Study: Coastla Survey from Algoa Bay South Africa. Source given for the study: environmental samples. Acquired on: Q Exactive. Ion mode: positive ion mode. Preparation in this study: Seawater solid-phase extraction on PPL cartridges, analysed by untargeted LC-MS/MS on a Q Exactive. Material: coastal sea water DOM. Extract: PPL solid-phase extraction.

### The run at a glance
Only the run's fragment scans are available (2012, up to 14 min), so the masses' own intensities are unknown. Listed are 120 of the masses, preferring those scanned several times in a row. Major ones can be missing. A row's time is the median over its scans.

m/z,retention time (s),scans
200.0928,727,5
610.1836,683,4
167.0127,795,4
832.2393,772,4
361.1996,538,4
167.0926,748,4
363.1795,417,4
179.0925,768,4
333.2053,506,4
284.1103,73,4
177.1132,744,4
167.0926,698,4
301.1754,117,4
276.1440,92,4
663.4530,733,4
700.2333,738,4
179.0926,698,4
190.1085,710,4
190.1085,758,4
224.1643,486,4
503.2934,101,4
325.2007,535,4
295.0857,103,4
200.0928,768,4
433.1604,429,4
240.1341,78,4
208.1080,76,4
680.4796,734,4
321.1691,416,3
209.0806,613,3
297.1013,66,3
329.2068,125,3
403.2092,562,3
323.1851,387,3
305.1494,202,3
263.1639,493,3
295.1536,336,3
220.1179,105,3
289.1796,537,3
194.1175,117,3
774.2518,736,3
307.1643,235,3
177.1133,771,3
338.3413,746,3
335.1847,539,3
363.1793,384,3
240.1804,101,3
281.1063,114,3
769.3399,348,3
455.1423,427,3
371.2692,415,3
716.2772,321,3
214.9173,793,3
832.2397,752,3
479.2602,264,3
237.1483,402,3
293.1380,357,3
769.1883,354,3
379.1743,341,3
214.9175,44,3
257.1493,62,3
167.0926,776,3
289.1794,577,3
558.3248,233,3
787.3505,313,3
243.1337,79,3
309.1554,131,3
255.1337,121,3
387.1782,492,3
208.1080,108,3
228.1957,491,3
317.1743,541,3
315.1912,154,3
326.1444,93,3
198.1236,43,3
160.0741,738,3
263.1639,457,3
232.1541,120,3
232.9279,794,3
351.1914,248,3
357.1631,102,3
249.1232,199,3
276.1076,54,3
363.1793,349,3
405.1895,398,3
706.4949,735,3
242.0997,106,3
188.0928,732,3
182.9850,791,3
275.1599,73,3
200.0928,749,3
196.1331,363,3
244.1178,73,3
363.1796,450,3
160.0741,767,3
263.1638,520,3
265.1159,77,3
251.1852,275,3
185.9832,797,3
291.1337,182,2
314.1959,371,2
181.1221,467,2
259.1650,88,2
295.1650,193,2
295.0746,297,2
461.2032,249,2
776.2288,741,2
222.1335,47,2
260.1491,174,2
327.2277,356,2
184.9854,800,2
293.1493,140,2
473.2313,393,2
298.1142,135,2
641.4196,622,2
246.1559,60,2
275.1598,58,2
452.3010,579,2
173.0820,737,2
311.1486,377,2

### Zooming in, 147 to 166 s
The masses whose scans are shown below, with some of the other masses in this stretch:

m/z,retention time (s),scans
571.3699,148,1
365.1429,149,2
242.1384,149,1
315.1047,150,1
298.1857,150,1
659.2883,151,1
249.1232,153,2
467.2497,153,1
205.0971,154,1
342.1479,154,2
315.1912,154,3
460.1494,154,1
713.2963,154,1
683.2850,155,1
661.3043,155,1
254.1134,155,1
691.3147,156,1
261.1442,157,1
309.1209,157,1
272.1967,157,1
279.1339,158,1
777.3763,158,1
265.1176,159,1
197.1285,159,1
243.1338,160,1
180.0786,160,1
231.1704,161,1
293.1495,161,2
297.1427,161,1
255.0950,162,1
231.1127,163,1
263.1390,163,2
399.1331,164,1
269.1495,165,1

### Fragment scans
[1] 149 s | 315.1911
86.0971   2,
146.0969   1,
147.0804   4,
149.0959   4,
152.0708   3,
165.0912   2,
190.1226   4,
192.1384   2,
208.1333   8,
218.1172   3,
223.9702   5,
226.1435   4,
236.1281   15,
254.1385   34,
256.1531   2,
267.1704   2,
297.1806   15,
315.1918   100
Composition C15H27N2O5+; not identified further.
Peak assignments:
  315.1918: C15H27N2O5+ (precursor)
  297.1806: C15H25N2O4+ loss of H2O
  267.1704: C14H23N2O3+ loss of CH4O2
  254.1385: C13H20NO4+ loss of C2H7NO
  236.1281: C13H18NO3+
  226.1435: C12H20NO3+ loss of C3H7NO2
  218.1172: C13H16NO2+
  208.1333: C12H18NO2+ loss of C3H9NO3
  192.1384: C12H18NO+ loss of C3H9NO4
  190.1226: C12H16NO+
  165.0912: C10H13O2+ loss of C5H14N2O3
  152.0708: C8H10NO2+ loss of C7H17NO3
  149.0959: C10H13O+ loss of C5H14N2O4
  147.0804: C10H11O+
  146.0969: C10H12N+
  86.0971: C5H12N+

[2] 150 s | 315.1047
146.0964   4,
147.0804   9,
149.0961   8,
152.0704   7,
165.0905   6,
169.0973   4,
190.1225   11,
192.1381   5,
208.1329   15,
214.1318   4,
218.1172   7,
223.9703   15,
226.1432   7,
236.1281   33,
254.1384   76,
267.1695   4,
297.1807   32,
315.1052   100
Low-mass fragments fit 149.0961 C10H13O+. Formula: undetermined. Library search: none.

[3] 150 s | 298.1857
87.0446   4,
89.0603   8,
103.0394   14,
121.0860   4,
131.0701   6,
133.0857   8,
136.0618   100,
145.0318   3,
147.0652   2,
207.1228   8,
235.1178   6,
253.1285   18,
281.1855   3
Composition C12H28NO7+; not identified further. This scan alone may not settle the call.

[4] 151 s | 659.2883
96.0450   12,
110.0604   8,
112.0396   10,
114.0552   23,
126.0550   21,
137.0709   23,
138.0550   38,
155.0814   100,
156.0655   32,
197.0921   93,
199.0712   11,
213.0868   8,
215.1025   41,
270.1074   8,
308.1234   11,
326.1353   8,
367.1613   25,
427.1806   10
Low-mass fragments fit 156.0655 C7H10NO3+, 155.0814 C7H11N2O2+, 138.0550 C7H8NO2+, 137.0709 C7H9N2O+, 126.0550 C6H8NO2+, 114.0552 C5H8NO2+, 112.0396 C5H6NO2+, 110.0604 C6H8NO+, 96.0450 C5H6NO+. Formula: undetermined. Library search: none.

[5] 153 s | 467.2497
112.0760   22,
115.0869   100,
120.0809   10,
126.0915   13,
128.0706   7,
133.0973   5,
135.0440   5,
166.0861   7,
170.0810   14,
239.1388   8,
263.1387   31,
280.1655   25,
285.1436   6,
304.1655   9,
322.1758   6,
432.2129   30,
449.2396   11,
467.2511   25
Ion C22H35N4O7+, likely [M+H]+ of C22H34N4O7; structure open. Likely class: Carboxylic acids and derivatives.
Peak assignments:
  467.2511: C22H35N4O7+ (precursor)
  449.2396: C22H33N4O6+ loss of H2O
  432.2129: C22H30N3O6+ loss of H2O + NH3
  322.1758: C16H24N3O4+ loss of C6H11NO3
  304.1655: C16H22N3O3+ loss of C6H13NO4
  280.1655: C14H22N3O3+ loss of C8H13NO4
  263.1387: C14H19N2O3+
  239.1388: C12H19N2O3+
  170.0810: C8H12NO3+
  166.0861: C9H12NO2+
  135.0440: C8H7O2+
  133.0973: C5H13N2O2+
  128.0706: C6H10NO2+
  126.0915: C7H12NO+
  120.0809: C8H10N+
  115.0869: C5H11N2O+
  112.0760: C6H10NO+

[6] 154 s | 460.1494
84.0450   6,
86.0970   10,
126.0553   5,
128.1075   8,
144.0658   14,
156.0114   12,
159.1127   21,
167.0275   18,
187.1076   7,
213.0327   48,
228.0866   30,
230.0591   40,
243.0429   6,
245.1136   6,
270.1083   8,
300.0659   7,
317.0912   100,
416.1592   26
Low-mass fragments fit 159.1127 C7H15N2O2+, 144.0658 C6H10NO3+, 128.1075 C7H14NO+, 126.0553 C6H8NO2+, 86.0970 C5H12N+, 84.0450 C4H6NO+. Ranked ion formulas (unconfirmed): C17H26N5O8S+, score 0.20. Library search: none.

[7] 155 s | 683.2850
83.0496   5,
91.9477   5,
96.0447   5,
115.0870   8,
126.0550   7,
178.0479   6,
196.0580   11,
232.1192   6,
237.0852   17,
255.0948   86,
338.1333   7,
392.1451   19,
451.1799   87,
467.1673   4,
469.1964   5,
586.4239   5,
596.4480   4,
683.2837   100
Low-mass fragments fit 126.0550 C6H8NO2+, 115.0870 C5H11N2O+, 96.0447 C5H6NO+, 83.0496 C5H7O+. Formula: undetermined. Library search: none.

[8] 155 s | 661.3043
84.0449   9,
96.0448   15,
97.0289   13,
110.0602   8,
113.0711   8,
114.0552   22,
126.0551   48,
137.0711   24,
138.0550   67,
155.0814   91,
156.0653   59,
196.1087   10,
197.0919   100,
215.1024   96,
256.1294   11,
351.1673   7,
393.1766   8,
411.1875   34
Low-mass fragments fit 138.0550 C7H8NO2+, 137.0711 C7H9N2O+, 126.0551 C6H8NO2+, 114.0552 C5H8NO2+, 113.0711 C5H9N2O+, 110.0602 C6H8NO+, 97.0289 C5H5O2+, 96.0448 C5H6NO+, 84.0449 C4H6NO+. Formula: undetermined. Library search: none.

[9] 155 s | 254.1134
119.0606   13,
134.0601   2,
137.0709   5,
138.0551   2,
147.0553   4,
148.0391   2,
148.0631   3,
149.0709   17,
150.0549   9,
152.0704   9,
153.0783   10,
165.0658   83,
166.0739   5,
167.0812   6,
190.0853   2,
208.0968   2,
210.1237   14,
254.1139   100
Ion C11H16N3O4+, likely [M+H]+ of C11H15N3O4; structure open.
Peak assignments:
  254.1139: C11H16N3O4+ (precursor)
  210.1237: C10H16N3O2+ loss of CO2
  167.0812: C8H11N2O2+ loss of C3H5NO2
  165.0658: C8H9N2O2+ loss of C3H7NO2
  153.0783: C8H11NO2+•
  152.0704: C8H10NO2+ loss of C3H6N2O2
  150.0549: C8H8NO2+ loss of C3H8N2O2
  149.0709: C8H9N2O+ loss of C3H7NO3
  147.0553: C8H7N2O+ loss of C3H9NO3
  137.0709: C7H9N2O+ loss of C4H7NO3
  119.0606: C7H7N2+ loss of C4H9NO4

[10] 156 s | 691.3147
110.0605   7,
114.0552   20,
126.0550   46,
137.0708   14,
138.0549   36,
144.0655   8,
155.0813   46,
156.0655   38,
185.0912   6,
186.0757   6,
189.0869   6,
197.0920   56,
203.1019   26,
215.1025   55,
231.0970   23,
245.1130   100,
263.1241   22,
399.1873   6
Low-mass fragments fit 156.0655 C7H10NO3+, 144.0655 C6H10NO3+, 138.0549 C7H8NO2+, 137.0708 C7H9N2O+, 126.0550 C6H8NO2+, 114.0552 C5H8NO2+, 110.0605 C6H8NO+. Formula: undetermined. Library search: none.

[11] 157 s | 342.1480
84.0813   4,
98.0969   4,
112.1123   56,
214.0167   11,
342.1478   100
C15H23N3O4S, seen as [M+H]+; assigned to Sulpiride, CCN1CCCC1CNC(=O)c1cc(S(N)(=O)=O)ccc1OC. Likely class: Benzene and substituted derivatives.
Structure candidates for C15H23N3O4S [M+H]+, most likely first:
  Sulpiride, CCN1CCCC1CNC(=O)c1cc(S(N)(=O)=O)ccc1OC 97%
  something else 3%
Peak assignments:
  342.1478: C15H24N3O4S+ (precursor)
  214.0167: C8H8NO4S+ (*C(=O)c1cc(S(N)(=O)=O)ccc1OC)
  112.1123: C7H14N+ (*CC1CCCN1CC)
  98.0969: C6H12N+ (*C1CCCN1CC)
  84.0813: C5H10N+

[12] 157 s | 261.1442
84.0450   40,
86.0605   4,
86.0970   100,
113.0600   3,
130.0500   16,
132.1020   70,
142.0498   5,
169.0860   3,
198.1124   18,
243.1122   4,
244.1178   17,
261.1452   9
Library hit: gamma-Glutamylleucine; C11H20N2O5; [M+H]+; C(N)(CCC(O)=NC(CC(C)C)C(=O)O)C(=O)O. Isomers are not excluded. Class: Organic acids and derivatives > Carboxylic acids and derivatives.
Peak assignments:
  261.1452: C11H21N2O5+ (precursor)
  244.1178: C11H18NO5+ loss of NH3
  198.1124: C10H16NO3+ loss of CH5NO2
  169.0860: C9H13O3+ loss of C2H8N2O2
  142.0498: C6H8NO3+ loss of C5H13NO2
  132.1020: C6H14NO2+ loss of C5H7NO3
  130.0500: C5H8NO3+ loss of C6H13NO2
  86.0970: C5H12N+ loss of C6H9NO5
  86.0605: C4H8NO+ loss of C7H13NO4
  84.0450: C4H6NO+ loss of C7H15NO4

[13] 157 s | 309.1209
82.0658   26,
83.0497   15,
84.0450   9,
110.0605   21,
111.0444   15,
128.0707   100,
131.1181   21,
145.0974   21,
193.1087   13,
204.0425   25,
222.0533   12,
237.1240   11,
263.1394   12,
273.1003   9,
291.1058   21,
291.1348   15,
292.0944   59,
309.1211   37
Losses from the precursor: NH3 to 292.0944. Low-mass fragments fit 145.0974 C6H13N2O2+, 131.1181 C6H15N2O+, 128.0707 C6H10NO2+, 111.0444 C6H7O2+, 110.0605 C6H8NO+, 84.0450 C4H6NO+, 83.0497 C5H7O+, 82.0658 C5H8N+. Ranked ion formulas (unconfirmed): C16H18N2NaO3+, score 0.35; C11H22N2O6P+, score 0.18; C13H22KN2O4+, score 0.14. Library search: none.

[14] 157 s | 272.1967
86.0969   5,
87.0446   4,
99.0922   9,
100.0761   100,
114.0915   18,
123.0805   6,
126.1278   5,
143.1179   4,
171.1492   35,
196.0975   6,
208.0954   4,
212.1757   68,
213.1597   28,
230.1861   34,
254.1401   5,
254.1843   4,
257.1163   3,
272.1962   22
[M+H]+ of C13H25N3O3; best candidate, uncertain: N-[4-[3-acetamidopropyl(acetyl)amino]butyl]acetamide, CC(=O)NCCCCN(CCCNC(C)=O)C(C)=O.
Structure candidates for C13H25N3O3 [M+H]+, most likely first:
  N-[4-[3-acetamidopropyl(acetyl)amino]butyl]acetamide, CC(=O)NCCCCN(CCCNC(C)=O)C(C)=O 54%
  something else 46%
Peak assignments:
  272.1962: C13H26N3O3+ (precursor)
  230.1861: C11H24N3O2+ loss of C2H2O
  213.1597: C11H21N2O2+ loss of C2H5NO
  212.1757: C11H22N3O+ loss of C2H4O2
  171.1492: C9H19N2O+ loss of C4H7NO2
  126.1278: C8H16N+ loss of C5H10N2O3
  123.0805: C8H11O+ loss of C5H15N3O2
  114.0915: C6H12NO+ loss of C7H14N2O2
  100.0761: C5H10NO+ loss of C8H16N2O2
  99.0922: C5H11N2+ loss of C8H15NO3
  87.0446: C4H7O2+ loss of C9H19N3O
  86.0969: C5H12N+ loss of C8H14N2O3

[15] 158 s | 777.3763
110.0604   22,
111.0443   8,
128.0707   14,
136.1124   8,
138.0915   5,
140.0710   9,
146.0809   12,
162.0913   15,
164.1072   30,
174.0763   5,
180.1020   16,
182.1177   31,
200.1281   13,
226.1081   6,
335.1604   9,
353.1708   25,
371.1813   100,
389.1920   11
Low-mass fragments fit 164.1072 C10H14NO+, 162.0913 C10H12NO+, 140.0710 C7H10NO2+, 138.0915 C8H12NO+, 136.1124 C9H14N+, 128.0707 C6H10NO2+, 111.0443 C6H7O2+, 110.0604 C6H8NO+. Formula: undetermined. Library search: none.

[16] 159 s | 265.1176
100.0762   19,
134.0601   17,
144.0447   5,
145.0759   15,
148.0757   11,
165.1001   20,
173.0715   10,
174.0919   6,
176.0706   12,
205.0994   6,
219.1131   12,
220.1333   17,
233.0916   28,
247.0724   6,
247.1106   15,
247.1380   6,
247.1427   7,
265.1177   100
Ion formula probably C13H17N2O4+.
Peak assignments:
  265.1177: C13H17N2O4+ (precursor)
  233.0916: C12H13N2O3+ loss of CH4O
  219.1131: C12H15N2O2+ loss of CH2O2
  176.0706: C10H10NO2+ loss of C3H7NO2
  174.0919: C11H12NO+ loss of C2H5NO3
  173.0715: C10H9N2O+ loss of C3H8O3
  148.0757: C9H10NO+ loss of C4H7NO3
  145.0759: C9H9N2+ loss of C4H8O4
  144.0447: C9H6NO+ loss of C4H11NO3
  134.0601: C8H8NO+ loss of C5H9NO3
  100.0762: C5H10NO+ loss of C8H7NO3

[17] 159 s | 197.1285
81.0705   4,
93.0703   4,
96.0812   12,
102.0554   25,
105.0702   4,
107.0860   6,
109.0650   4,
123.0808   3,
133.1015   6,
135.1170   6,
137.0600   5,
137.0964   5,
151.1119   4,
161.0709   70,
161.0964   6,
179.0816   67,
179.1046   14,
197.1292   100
Ion formula probably C10H17N2O2+.

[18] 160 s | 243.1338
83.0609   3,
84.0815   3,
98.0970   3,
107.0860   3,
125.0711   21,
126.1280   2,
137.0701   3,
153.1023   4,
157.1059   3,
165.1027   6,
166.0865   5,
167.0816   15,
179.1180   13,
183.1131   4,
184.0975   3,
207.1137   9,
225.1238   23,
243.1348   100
Composition C11H19N2O4+; not identified further.
Peak assignments:
  243.1348: C11H19N2O4+ (precursor)
  225.1238: C11H17N2O3+ loss of H2O
  207.1137: C11H15N2O2+ loss of 2 H2O
  184.0975: C9H14NO3+ loss of C2H5NO
  183.1131: C9H15N2O2+ loss of C2H4O2
  179.1180: C10H15N2O+ loss of CH2O2 + H2O
  167.0816: C8H11N2O2+ loss of C3H8O2
  166.0865: C9H12NO2+ loss of C2H7NO2
  165.1027: C9H13N2O+ loss of C2H6O3
  153.1023: C8H13N2O+ loss of C3H6O3
  126.1280: C8H16N+ loss of C3H3NO4
  125.0711: C6H9N2O+ loss of C5H10O3
  107.0860: C8H11+ loss of C3H8N2O4
  98.0970: C6H12N+ loss of C5H7NO4
  84.0815: C5H10N+ loss of C6H9NO4
  83.0609: C4H7N2+ loss of C7H12O4

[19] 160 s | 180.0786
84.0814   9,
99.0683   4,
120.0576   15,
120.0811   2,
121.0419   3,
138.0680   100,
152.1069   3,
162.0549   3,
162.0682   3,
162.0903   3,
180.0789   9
Losses from the precursor: C2H2O to 138.0680, C2H4O2 to 120.0576. Low-mass fragments fit 84.0814 C5H10N+. Ranked ion formulas (unconfirmed): C6H15NO3P+, score 0.54. The first would be C6H14NO3P as [M+H]+. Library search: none.

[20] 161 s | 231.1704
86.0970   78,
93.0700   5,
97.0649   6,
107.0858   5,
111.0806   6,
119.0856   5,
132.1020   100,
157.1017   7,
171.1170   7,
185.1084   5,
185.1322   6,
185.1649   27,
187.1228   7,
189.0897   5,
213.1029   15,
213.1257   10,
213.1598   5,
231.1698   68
[M+H]+ of C11H22N2O3; a weak lead is H-Ile-Val-OH, CCC(C)C(N)C(=O)NC(C(=O)O)C(C)C or something close to it. Likely class: Carboxylic acids and derivatives.
Peak assignments:
  231.1698: C11H23N2O3+ (precursor)
  213.1598: C11H21N2O2+ loss of H2O
  185.1649: C10H21N2O+ loss of CH2O2
  132.1020: C6H14NO2+ loss of C5H9NO
  119.0856: C9H11+
  111.0806: C7H11O+ loss of C4H12N2O2
  107.0858: C8H11+
  97.0649: C6H9O+ loss of C5H14N2O2
  93.0700: C7H9+
  86.0970: C5H12N+ loss of C6H11NO3

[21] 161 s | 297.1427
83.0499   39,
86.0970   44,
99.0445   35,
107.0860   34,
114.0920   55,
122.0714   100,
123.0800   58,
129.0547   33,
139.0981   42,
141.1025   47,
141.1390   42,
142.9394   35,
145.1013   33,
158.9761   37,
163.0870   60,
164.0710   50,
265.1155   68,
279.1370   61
Low-mass fragments fit 145.1013 C11H13+, 141.1390 C8H17N2+, 141.1025 C7H13N2O+, 139.0981 C6H11N4+, 129.0547 C6H9O3+, 122.0714 C6H8N3+, 114.0920 C6H12NO+, 107.0860 C8H11+, 99.0445 C5H7O2+, 86.0970 C5H12N+, 83.0499 C5H7O+. Possible markers: 86.0970 (leucine or isoleucine immonium). Formula: undetermined. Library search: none.

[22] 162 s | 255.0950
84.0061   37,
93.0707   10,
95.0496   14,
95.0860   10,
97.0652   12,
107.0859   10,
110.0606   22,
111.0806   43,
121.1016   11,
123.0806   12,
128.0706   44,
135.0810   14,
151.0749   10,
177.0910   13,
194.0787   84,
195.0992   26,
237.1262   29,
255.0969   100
Ion C9H16N2NaO5+, likely [M+Na]+ of C9H16N2O5; structure open.
Peak assignments:
  255.0969: C9H16N2NaO5+ (precursor)
  194.0787: C8H13NNaO3+ loss of CH3NO2
  135.0810: C9H11O+
  128.0706: C6H10NO2+ loss of C3H6NNaO3
  123.0806: C8H11O+ loss of CH5N2NaO4
  121.1016: C9H13+ loss of H3N2NaO5
  111.0806: C7H11O+ loss of C2H5N2NaO4
  110.0606: C6H8NO+ loss of C3H8NNaO4
  107.0859: C8H11+ loss of CH5N2NaO5
  97.0652: C6H9O+ loss of C3H7N2NaO4
  95.0860: C7H11+ loss of C2H5N2NaO5
  95.0496: C6H7O+ loss of C3H9N2NaO4
  93.0707: C7H9+ loss of C2H7N2NaO5
  84.0061: CH3NNaO2+ loss of C8H13NO3

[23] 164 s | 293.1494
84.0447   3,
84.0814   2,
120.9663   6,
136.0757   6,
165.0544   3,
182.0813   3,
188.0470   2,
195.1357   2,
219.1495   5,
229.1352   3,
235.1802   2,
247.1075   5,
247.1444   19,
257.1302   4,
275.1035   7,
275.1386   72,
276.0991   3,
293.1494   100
Composition C15H21N2O4+; not identified further.

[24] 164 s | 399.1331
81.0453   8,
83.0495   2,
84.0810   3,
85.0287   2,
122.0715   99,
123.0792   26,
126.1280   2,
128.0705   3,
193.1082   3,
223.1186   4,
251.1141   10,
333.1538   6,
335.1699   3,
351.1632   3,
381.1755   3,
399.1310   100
Low-mass fragments fit 122.0715 C6H8N3+, 81.0453 C4H5N2+. Ranked ion formulas (unconfirmed): C16H23N4O6S+, score 0.25; C19H20ClN6O2+, score 0.11. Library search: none.

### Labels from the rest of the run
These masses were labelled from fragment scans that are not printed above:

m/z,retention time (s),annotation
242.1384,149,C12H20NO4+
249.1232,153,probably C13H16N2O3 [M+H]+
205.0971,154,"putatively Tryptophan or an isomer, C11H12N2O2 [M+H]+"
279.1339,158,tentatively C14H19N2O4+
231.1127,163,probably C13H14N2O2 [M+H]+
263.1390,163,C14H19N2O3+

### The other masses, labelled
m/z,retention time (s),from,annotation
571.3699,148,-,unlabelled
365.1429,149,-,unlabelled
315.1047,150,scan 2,unlabelled
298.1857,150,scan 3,probably C12H28NO7+
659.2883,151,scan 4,unlabelled
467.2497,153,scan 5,probably C22H34N4O7 [M+H]+
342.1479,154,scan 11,"Sulpiride, C15H23N3O4S [M+H]+"
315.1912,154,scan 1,C15H27N2O5+
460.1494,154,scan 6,unlabelled
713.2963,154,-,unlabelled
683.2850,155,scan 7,unlabelled
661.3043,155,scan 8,unlabelled
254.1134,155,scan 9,probably C11H15N3O4 [M+H]+
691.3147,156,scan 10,unlabelled
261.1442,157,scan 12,"putatively gamma-Glutamylleucine or an isomer, C11H20N2O5 [M+H]+"
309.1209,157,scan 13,unlabelled
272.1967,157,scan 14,"tentatively N-[4-[3-acetamidopropyl(acetyl)amino]butyl]acetamide, C13H25N3O3 [M+H]+"
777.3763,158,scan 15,unlabelled
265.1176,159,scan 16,tentatively C13H17N2O4+
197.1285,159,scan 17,tentatively C10H17N2O2+
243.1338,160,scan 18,C11H19N2O4+
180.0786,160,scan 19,unlabelled
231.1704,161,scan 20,"tentatively H-Ile-Val-OH or an isomer, C11H22N2O3 [M+H]+"
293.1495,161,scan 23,probably C15H21N2O4+
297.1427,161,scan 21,unlabelled
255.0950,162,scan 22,probably C9H16N2O5 [M+Na]+
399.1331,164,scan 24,unlabelled
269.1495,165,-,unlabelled